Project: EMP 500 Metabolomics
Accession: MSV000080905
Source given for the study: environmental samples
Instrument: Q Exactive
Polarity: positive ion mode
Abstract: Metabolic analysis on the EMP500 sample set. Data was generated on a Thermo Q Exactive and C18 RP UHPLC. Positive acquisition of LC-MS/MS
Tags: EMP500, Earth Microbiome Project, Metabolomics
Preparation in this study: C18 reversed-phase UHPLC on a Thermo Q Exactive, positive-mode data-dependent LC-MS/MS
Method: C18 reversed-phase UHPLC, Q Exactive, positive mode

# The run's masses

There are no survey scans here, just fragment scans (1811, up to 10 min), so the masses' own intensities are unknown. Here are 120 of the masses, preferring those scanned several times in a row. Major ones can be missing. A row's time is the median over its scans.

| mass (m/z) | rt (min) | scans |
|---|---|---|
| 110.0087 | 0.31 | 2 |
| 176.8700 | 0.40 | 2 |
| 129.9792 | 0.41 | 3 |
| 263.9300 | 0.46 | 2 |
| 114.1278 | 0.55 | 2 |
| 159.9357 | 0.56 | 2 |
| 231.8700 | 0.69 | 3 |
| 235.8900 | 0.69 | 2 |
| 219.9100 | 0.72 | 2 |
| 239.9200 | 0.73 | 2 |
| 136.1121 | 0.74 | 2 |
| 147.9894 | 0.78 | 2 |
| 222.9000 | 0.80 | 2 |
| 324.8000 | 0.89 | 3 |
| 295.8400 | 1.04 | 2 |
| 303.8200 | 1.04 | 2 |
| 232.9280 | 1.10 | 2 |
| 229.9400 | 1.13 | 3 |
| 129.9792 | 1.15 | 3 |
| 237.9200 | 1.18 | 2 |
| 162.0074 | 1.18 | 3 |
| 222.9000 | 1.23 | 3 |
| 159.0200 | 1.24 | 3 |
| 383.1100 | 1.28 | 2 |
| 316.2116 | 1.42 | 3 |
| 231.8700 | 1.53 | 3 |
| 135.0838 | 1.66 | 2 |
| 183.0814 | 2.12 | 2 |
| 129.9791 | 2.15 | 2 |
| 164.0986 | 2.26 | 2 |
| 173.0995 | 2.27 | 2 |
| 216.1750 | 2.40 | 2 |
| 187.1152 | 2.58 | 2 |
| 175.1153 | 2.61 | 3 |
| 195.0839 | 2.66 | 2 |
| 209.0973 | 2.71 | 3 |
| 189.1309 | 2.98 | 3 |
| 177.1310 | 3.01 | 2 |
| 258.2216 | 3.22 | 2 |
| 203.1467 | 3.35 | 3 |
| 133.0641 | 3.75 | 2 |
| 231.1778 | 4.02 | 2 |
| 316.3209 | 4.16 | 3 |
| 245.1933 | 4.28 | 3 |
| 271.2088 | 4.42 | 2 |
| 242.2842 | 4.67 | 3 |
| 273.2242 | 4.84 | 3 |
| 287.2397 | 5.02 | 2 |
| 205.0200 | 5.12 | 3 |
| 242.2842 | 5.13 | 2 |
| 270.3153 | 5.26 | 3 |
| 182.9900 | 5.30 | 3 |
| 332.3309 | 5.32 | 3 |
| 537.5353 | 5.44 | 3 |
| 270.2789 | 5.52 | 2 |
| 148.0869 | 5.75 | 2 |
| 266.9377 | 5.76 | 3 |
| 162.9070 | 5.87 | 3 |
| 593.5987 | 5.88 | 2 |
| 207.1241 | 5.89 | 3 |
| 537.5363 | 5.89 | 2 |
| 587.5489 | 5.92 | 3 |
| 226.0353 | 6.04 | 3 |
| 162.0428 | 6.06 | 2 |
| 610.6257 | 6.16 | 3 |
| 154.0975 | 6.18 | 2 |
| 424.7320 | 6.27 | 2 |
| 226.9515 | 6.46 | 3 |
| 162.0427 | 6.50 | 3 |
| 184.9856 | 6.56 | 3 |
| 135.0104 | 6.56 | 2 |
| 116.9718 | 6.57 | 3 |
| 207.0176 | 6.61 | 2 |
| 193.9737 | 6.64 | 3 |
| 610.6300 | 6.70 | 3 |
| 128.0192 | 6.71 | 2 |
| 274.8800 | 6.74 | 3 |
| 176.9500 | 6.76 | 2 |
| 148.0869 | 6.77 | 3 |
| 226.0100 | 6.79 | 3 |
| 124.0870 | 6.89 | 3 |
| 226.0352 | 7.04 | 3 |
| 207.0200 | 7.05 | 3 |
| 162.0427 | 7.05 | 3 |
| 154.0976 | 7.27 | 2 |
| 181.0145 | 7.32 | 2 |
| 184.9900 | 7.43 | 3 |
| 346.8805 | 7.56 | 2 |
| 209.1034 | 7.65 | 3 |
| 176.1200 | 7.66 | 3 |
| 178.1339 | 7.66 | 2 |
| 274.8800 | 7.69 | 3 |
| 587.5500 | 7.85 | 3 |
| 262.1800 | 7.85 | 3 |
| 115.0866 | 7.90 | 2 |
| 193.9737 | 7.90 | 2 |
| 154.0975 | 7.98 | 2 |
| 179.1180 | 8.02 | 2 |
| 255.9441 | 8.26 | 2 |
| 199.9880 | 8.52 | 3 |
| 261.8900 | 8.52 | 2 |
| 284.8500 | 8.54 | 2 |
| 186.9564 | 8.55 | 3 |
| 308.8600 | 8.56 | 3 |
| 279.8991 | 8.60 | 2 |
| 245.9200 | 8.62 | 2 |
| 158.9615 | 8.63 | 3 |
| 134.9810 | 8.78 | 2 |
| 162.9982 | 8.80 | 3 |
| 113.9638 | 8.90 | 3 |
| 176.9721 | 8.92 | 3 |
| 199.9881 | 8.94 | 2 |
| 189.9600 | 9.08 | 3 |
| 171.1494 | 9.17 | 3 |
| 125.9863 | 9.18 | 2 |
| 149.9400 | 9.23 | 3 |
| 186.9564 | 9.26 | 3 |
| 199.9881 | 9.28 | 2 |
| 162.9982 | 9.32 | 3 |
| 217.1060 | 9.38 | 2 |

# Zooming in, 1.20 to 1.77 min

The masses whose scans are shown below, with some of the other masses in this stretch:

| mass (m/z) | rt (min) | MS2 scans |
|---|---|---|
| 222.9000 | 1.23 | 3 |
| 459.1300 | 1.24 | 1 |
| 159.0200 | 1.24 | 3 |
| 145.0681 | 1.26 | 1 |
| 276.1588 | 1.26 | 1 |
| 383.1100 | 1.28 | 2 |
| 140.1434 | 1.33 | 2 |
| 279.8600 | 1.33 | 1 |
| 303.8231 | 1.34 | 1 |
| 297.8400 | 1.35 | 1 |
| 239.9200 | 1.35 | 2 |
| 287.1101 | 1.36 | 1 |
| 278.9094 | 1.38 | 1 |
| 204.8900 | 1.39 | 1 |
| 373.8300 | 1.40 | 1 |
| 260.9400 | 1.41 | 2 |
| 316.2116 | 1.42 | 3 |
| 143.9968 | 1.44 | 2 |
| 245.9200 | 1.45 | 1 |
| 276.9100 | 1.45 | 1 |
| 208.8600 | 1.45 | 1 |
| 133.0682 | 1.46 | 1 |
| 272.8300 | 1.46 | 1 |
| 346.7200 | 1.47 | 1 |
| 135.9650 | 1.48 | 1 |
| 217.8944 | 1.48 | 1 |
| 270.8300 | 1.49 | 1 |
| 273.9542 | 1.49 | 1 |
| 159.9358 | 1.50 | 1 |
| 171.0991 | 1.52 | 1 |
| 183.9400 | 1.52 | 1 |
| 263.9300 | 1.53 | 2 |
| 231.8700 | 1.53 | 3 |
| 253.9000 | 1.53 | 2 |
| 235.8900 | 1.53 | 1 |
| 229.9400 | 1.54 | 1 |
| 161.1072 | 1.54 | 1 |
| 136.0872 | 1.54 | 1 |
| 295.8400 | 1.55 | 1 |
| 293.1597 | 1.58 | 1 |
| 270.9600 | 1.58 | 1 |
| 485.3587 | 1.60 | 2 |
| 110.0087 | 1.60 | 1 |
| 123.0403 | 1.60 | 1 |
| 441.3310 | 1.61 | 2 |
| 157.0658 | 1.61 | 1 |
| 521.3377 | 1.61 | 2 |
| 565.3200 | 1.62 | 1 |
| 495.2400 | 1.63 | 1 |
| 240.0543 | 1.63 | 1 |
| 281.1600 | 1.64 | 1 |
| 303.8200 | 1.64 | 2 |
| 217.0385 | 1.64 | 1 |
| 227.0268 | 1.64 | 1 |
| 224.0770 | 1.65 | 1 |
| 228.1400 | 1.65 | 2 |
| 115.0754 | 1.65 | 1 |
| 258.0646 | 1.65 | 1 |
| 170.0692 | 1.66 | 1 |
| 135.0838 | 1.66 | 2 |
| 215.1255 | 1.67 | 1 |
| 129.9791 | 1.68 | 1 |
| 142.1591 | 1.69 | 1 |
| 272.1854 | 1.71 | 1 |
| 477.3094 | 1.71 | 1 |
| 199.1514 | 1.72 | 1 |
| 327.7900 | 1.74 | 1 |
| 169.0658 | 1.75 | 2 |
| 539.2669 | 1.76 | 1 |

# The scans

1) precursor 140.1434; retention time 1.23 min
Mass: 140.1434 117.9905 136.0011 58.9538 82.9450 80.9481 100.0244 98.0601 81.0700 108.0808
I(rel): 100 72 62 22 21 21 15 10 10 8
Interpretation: Best ion formula, uncertain: C9H18N+. Some main peaks are unassigned, so the spectrum may be mixed.

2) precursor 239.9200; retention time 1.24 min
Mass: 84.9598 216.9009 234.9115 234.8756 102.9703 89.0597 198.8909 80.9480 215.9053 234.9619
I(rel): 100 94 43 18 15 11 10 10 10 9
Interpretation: Likely inorganic or metal-containing ion.

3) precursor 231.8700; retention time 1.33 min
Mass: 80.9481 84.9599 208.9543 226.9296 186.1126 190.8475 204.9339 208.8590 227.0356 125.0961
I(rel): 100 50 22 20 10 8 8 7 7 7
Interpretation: Likely inorganic or metal-containing ion.

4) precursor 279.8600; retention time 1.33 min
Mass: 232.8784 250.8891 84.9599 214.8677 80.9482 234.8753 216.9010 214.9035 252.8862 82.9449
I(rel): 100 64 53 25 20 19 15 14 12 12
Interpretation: Likely inorganic or metal-containing ion.

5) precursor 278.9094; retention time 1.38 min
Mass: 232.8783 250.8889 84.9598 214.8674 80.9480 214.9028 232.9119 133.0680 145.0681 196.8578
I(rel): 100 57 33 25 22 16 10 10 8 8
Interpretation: Likely inorganic or metal-containing ion.

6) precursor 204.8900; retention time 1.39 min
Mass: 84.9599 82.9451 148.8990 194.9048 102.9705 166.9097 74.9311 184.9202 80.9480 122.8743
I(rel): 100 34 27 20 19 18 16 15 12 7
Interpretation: Likely inorganic or metal-containing ion.

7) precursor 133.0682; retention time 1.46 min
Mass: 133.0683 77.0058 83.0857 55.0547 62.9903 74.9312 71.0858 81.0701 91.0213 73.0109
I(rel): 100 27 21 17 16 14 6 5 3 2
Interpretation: Likely formula C6H12OS ([M+H]+, ion C6H13OS+).
Possible structures for C6H12OS [M+H]+ (probability): 1-sulfinylhexane, CCCCCC=S=O (0.37); 3-methyl-1-sulfinylpentane, CCC(C)CC=S=O (0.14); none of these (0.49)
Annotated peaks: 133.0683 = precursor; 91.0213 = C3H7OS+ loss of C3H6; 83.0857 = C6H11+ loss of H2OS; 81.0701 = C6H9+; 77.0058 = C2H5OS+ loss of C4H8; 73.0109 = C3H5S+ loss of C3H8O; 71.0858 = C5H11+ loss of CH2OS; 62.9903 = CH3OS+ loss of C5H10; 55.0547 = C4H7+ loss of C2H6OS

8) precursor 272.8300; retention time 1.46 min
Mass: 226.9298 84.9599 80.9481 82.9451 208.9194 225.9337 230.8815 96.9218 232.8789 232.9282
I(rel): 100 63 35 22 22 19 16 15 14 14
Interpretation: Likely inorganic or metal-containing ion.

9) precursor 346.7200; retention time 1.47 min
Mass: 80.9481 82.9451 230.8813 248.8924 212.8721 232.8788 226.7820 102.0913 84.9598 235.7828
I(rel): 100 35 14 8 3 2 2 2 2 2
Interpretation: Likely inorganic or metal-containing ion.

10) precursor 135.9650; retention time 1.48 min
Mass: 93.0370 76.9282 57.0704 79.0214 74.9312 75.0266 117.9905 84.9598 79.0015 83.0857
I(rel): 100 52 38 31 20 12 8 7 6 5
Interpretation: Likely inorganic or metal-containing ion. This scan alone may not settle the call.

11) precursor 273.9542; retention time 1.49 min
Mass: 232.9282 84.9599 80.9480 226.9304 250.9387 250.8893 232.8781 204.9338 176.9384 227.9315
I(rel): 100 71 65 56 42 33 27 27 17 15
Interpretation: Likely inorganic or metal-containing ion. This scan alone may not settle the call.

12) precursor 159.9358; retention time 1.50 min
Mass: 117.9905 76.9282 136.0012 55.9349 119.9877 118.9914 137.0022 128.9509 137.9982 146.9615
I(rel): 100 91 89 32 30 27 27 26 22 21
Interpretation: Likely inorganic or metal-containing ion.

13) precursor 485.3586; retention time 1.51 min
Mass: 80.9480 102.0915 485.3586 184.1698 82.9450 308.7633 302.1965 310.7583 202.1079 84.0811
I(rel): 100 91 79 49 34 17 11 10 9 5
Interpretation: The ion is C26H49N2O6+.

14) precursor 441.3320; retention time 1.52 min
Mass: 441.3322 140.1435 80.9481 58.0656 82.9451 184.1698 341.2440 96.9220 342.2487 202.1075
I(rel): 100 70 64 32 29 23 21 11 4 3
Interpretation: Likely formula C24H44N2O5 ([M+H]+, ion C24H45N2O5+).
Possible structures for C24H44N2O5 [M+H]+ (probability): CC1(C)CC(OC(=O)CCC(=O)OCCN2C(C)(C)CC(O)CC2(C)C)CC(C)(C)N1 (in silico) (0.10); none of these (0.90)
Annotated peaks: 441.3322 = precursor; 341.2440 = C18H33N2O4+; 202.1075 = C9H16NO4+; 184.1698 = C11H22NO+; 140.1435 = C9H18N+; 58.0656 = C3H8N+

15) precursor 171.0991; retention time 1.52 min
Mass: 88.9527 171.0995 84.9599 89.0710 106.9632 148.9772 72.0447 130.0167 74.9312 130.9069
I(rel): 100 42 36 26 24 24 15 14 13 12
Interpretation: The ion is C7H16NaO3+. Another ion of the same compound would help confirm this. Some main peaks are unassigned, so the spectrum may be mixed.

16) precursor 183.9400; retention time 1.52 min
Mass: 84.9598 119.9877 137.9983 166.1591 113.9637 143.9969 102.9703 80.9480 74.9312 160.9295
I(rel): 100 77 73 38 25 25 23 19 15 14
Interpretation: Likely inorganic or metal-containing ion.

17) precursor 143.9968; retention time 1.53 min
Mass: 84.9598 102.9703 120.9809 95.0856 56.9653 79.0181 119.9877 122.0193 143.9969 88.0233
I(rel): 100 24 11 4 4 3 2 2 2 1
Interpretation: Likely inorganic or metal-containing ion.

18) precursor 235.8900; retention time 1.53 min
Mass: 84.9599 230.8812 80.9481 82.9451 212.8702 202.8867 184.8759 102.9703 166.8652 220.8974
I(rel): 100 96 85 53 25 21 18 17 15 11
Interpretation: Likely inorganic or metal-containing ion.

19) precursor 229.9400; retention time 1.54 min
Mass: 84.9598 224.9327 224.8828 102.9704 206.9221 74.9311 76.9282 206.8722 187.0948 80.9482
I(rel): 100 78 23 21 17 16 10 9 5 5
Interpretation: Likely inorganic or metal-containing ion.

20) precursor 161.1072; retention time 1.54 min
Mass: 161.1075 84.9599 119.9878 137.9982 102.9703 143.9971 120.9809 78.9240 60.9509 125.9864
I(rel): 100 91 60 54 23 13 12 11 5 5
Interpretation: Best ion formula, uncertain: C10H13N2+. This scan alone may not settle the call. Some main peaks are unassigned, so the spectrum may be mixed.

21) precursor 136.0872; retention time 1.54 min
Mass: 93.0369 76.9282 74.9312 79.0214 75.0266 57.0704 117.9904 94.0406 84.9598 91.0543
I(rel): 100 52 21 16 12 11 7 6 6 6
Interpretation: Likely formula C6H14OS ([M+H]+, ion C6H15OS+). What was isolated is the M+1 isotope of that ion.

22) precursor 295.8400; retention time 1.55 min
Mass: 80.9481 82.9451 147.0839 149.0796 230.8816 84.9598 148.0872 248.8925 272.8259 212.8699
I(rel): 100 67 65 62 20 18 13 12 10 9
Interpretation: Likely inorganic or metal-containing ion.

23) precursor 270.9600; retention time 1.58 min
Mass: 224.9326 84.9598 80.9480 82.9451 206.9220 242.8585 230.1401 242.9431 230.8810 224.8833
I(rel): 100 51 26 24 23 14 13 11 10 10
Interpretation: Likely inorganic or metal-containing ion.

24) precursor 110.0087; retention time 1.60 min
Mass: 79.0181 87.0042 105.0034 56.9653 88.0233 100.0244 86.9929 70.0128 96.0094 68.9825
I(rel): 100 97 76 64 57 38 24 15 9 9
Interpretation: Probably not a sample metabolite as such: magnesium adduct ion, MgC3H4NO2+.

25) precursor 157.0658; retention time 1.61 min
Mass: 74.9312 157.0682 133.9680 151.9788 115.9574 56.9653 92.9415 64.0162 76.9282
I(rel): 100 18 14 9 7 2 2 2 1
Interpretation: The ion is C6H14NaOS+. Another ion of the same compound would help confirm this. Some main peaks are unassigned, so the spectrum may be mixed.

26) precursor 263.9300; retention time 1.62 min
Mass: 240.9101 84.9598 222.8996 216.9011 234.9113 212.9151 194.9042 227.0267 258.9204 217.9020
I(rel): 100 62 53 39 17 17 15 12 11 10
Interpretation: Likely inorganic or metal-containing ion.

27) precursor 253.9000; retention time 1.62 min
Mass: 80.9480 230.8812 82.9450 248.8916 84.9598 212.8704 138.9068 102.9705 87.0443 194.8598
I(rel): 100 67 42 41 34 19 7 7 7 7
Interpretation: Likely inorganic or metal-containing ion.

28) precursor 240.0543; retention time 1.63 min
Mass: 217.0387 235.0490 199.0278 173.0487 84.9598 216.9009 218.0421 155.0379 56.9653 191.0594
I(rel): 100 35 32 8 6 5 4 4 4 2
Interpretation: Likely metal adduct ion.

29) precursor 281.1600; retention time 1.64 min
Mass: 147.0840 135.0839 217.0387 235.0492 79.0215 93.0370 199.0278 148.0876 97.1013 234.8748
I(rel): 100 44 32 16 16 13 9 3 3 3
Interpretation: Best ion formula, uncertain: C12H25O7+. This scan alone may not settle the call. Some main peaks are unassigned, so the spectrum may be mixed.

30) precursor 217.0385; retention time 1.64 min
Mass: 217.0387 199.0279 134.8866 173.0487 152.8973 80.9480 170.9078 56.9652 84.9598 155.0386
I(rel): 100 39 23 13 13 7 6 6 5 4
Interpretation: Losses from the precursor: H2O to 199.0279, CO2 to 173.0487.

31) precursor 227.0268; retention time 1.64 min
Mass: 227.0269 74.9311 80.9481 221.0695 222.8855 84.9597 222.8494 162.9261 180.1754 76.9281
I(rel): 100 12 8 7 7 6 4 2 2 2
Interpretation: Likely inorganic or metal-containing ion.

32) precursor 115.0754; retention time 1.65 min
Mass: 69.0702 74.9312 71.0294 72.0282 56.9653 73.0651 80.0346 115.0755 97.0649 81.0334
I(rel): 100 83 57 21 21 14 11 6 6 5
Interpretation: Likely formula C6H10O2 ([M+H]+, ion C6H11O2+). Some main peaks are unassigned, so the spectrum may be mixed.

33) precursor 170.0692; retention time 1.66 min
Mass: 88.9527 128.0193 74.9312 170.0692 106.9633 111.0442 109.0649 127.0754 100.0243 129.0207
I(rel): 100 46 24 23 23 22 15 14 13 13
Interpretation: Unassigned.

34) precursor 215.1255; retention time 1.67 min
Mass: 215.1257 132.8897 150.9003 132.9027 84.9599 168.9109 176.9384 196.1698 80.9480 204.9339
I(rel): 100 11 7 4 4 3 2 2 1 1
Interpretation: Likely inorganic or metal-containing ion. This scan alone may not settle the call.

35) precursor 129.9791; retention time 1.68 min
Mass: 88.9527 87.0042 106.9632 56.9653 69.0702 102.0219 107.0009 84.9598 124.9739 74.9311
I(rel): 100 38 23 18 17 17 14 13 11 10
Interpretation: Unassigned.

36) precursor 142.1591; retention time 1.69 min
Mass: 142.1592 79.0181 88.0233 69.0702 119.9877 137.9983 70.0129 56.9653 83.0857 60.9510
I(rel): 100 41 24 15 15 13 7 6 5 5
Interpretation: The ion is C9H20N+.

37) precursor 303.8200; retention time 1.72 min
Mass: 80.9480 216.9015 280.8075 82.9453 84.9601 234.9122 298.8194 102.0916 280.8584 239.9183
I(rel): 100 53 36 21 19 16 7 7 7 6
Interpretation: Likely inorganic or metal-containing ion.

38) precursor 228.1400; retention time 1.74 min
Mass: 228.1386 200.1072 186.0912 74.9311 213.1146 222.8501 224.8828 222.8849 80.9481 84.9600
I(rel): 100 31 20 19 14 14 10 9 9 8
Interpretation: Likely formula C15H17NO ([M+H]+, ion C15H18NO+).

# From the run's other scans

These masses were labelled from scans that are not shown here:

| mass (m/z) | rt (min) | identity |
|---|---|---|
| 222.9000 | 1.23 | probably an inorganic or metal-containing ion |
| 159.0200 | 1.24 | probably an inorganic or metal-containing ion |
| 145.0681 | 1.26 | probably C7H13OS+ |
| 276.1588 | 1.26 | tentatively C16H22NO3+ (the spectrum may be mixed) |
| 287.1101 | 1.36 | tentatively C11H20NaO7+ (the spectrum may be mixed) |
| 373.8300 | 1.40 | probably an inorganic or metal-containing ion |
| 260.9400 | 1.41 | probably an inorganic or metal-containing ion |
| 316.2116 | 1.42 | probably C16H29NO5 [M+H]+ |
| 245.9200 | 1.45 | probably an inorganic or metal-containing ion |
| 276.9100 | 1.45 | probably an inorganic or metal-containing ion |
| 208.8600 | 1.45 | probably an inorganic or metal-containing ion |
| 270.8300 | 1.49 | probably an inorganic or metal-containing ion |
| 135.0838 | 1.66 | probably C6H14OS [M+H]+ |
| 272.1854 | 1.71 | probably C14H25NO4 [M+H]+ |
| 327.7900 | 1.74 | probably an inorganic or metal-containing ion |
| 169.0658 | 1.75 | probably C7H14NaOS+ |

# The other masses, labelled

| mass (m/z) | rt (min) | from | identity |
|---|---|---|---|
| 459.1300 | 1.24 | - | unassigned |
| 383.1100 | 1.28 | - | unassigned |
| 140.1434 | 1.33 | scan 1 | tentatively C9H18N+ (the spectrum may be mixed) |
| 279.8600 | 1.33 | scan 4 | probably an inorganic or metal-containing ion |
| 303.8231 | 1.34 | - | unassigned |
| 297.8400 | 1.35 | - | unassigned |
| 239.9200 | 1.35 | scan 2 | probably an inorganic or metal-containing ion |
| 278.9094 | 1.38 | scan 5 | probably an inorganic or metal-containing ion |
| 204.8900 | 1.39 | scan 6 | probably an inorganic or metal-containing ion |
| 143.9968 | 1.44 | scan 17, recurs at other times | probably an inorganic or metal-containing ion (perhaps background, or a peak's tail) |
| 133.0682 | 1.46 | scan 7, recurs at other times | probably C6H12OS [M+H]+ (perhaps background, or a peak's tail) |
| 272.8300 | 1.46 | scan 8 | probably an inorganic or metal-containing ion |
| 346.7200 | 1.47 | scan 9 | probably an inorganic or metal-containing ion |
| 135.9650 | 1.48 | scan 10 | probably an inorganic or metal-containing ion |
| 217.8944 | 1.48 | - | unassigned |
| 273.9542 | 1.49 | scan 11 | probably an inorganic or metal-containing ion |
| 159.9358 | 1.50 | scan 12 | probably an inorganic or metal-containing ion |
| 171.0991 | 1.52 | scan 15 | probably C7H16NaO3+ (the spectrum may be mixed) |
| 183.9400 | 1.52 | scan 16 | probably an inorganic or metal-containing ion |
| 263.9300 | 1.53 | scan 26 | probably an inorganic or metal-containing ion |
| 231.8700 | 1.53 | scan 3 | probably an inorganic or metal-containing ion |
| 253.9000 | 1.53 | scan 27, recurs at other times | probably an inorganic or metal-containing ion (perhaps background, or a peak's tail) |
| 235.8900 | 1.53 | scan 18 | probably an inorganic or metal-containing ion |
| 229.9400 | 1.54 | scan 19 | probably an inorganic or metal-containing ion |
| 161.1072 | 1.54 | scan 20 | tentatively C10H13N2+ (the spectrum may be mixed) |
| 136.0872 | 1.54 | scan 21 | perhaps an isotope peak of C6H15OS+ |
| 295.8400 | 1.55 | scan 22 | probably an inorganic or metal-containing ion |
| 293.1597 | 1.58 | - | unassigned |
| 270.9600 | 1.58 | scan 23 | probably an inorganic or metal-containing ion |
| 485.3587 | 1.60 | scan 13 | probably C26H49N2O6+ |
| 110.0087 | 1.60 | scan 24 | probably a magnesium adduct ion |
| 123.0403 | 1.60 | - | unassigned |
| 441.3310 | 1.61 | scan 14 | probably C24H44N2O5 [M+H]+ |
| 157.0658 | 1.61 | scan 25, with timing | probably [M+Na]+ of the molecule that gives 135.0838 (C6H14OS) |
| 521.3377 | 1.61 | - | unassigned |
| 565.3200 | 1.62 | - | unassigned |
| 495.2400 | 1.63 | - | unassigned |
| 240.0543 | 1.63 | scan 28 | probably a metal adduct ion |
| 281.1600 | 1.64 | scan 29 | tentatively C12H25O7+ (the spectrum may be mixed) |
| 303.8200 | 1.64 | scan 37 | probably an inorganic or metal-containing ion |
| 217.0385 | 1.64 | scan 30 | unassigned |
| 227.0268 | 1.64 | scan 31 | probably an inorganic or metal-containing ion |
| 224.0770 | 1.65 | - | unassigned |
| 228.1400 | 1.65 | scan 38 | probably C15H17NO [M+H]+ |
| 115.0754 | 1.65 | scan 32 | probably C6H10O2 [M+H]+ (the spectrum may be mixed) |
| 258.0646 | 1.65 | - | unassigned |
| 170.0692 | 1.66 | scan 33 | unassigned |
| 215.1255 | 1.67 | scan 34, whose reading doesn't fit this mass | unassigned |
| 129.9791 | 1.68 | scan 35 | unassigned |
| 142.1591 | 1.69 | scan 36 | probably C9H20N+ |
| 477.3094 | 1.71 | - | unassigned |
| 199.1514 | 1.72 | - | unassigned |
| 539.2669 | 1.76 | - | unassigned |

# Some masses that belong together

- At 1.66 min, 2 masses probably come from one molecule, C6H14OS: 135.0838 [M+H]+ and 157.0658 [M+Na]+.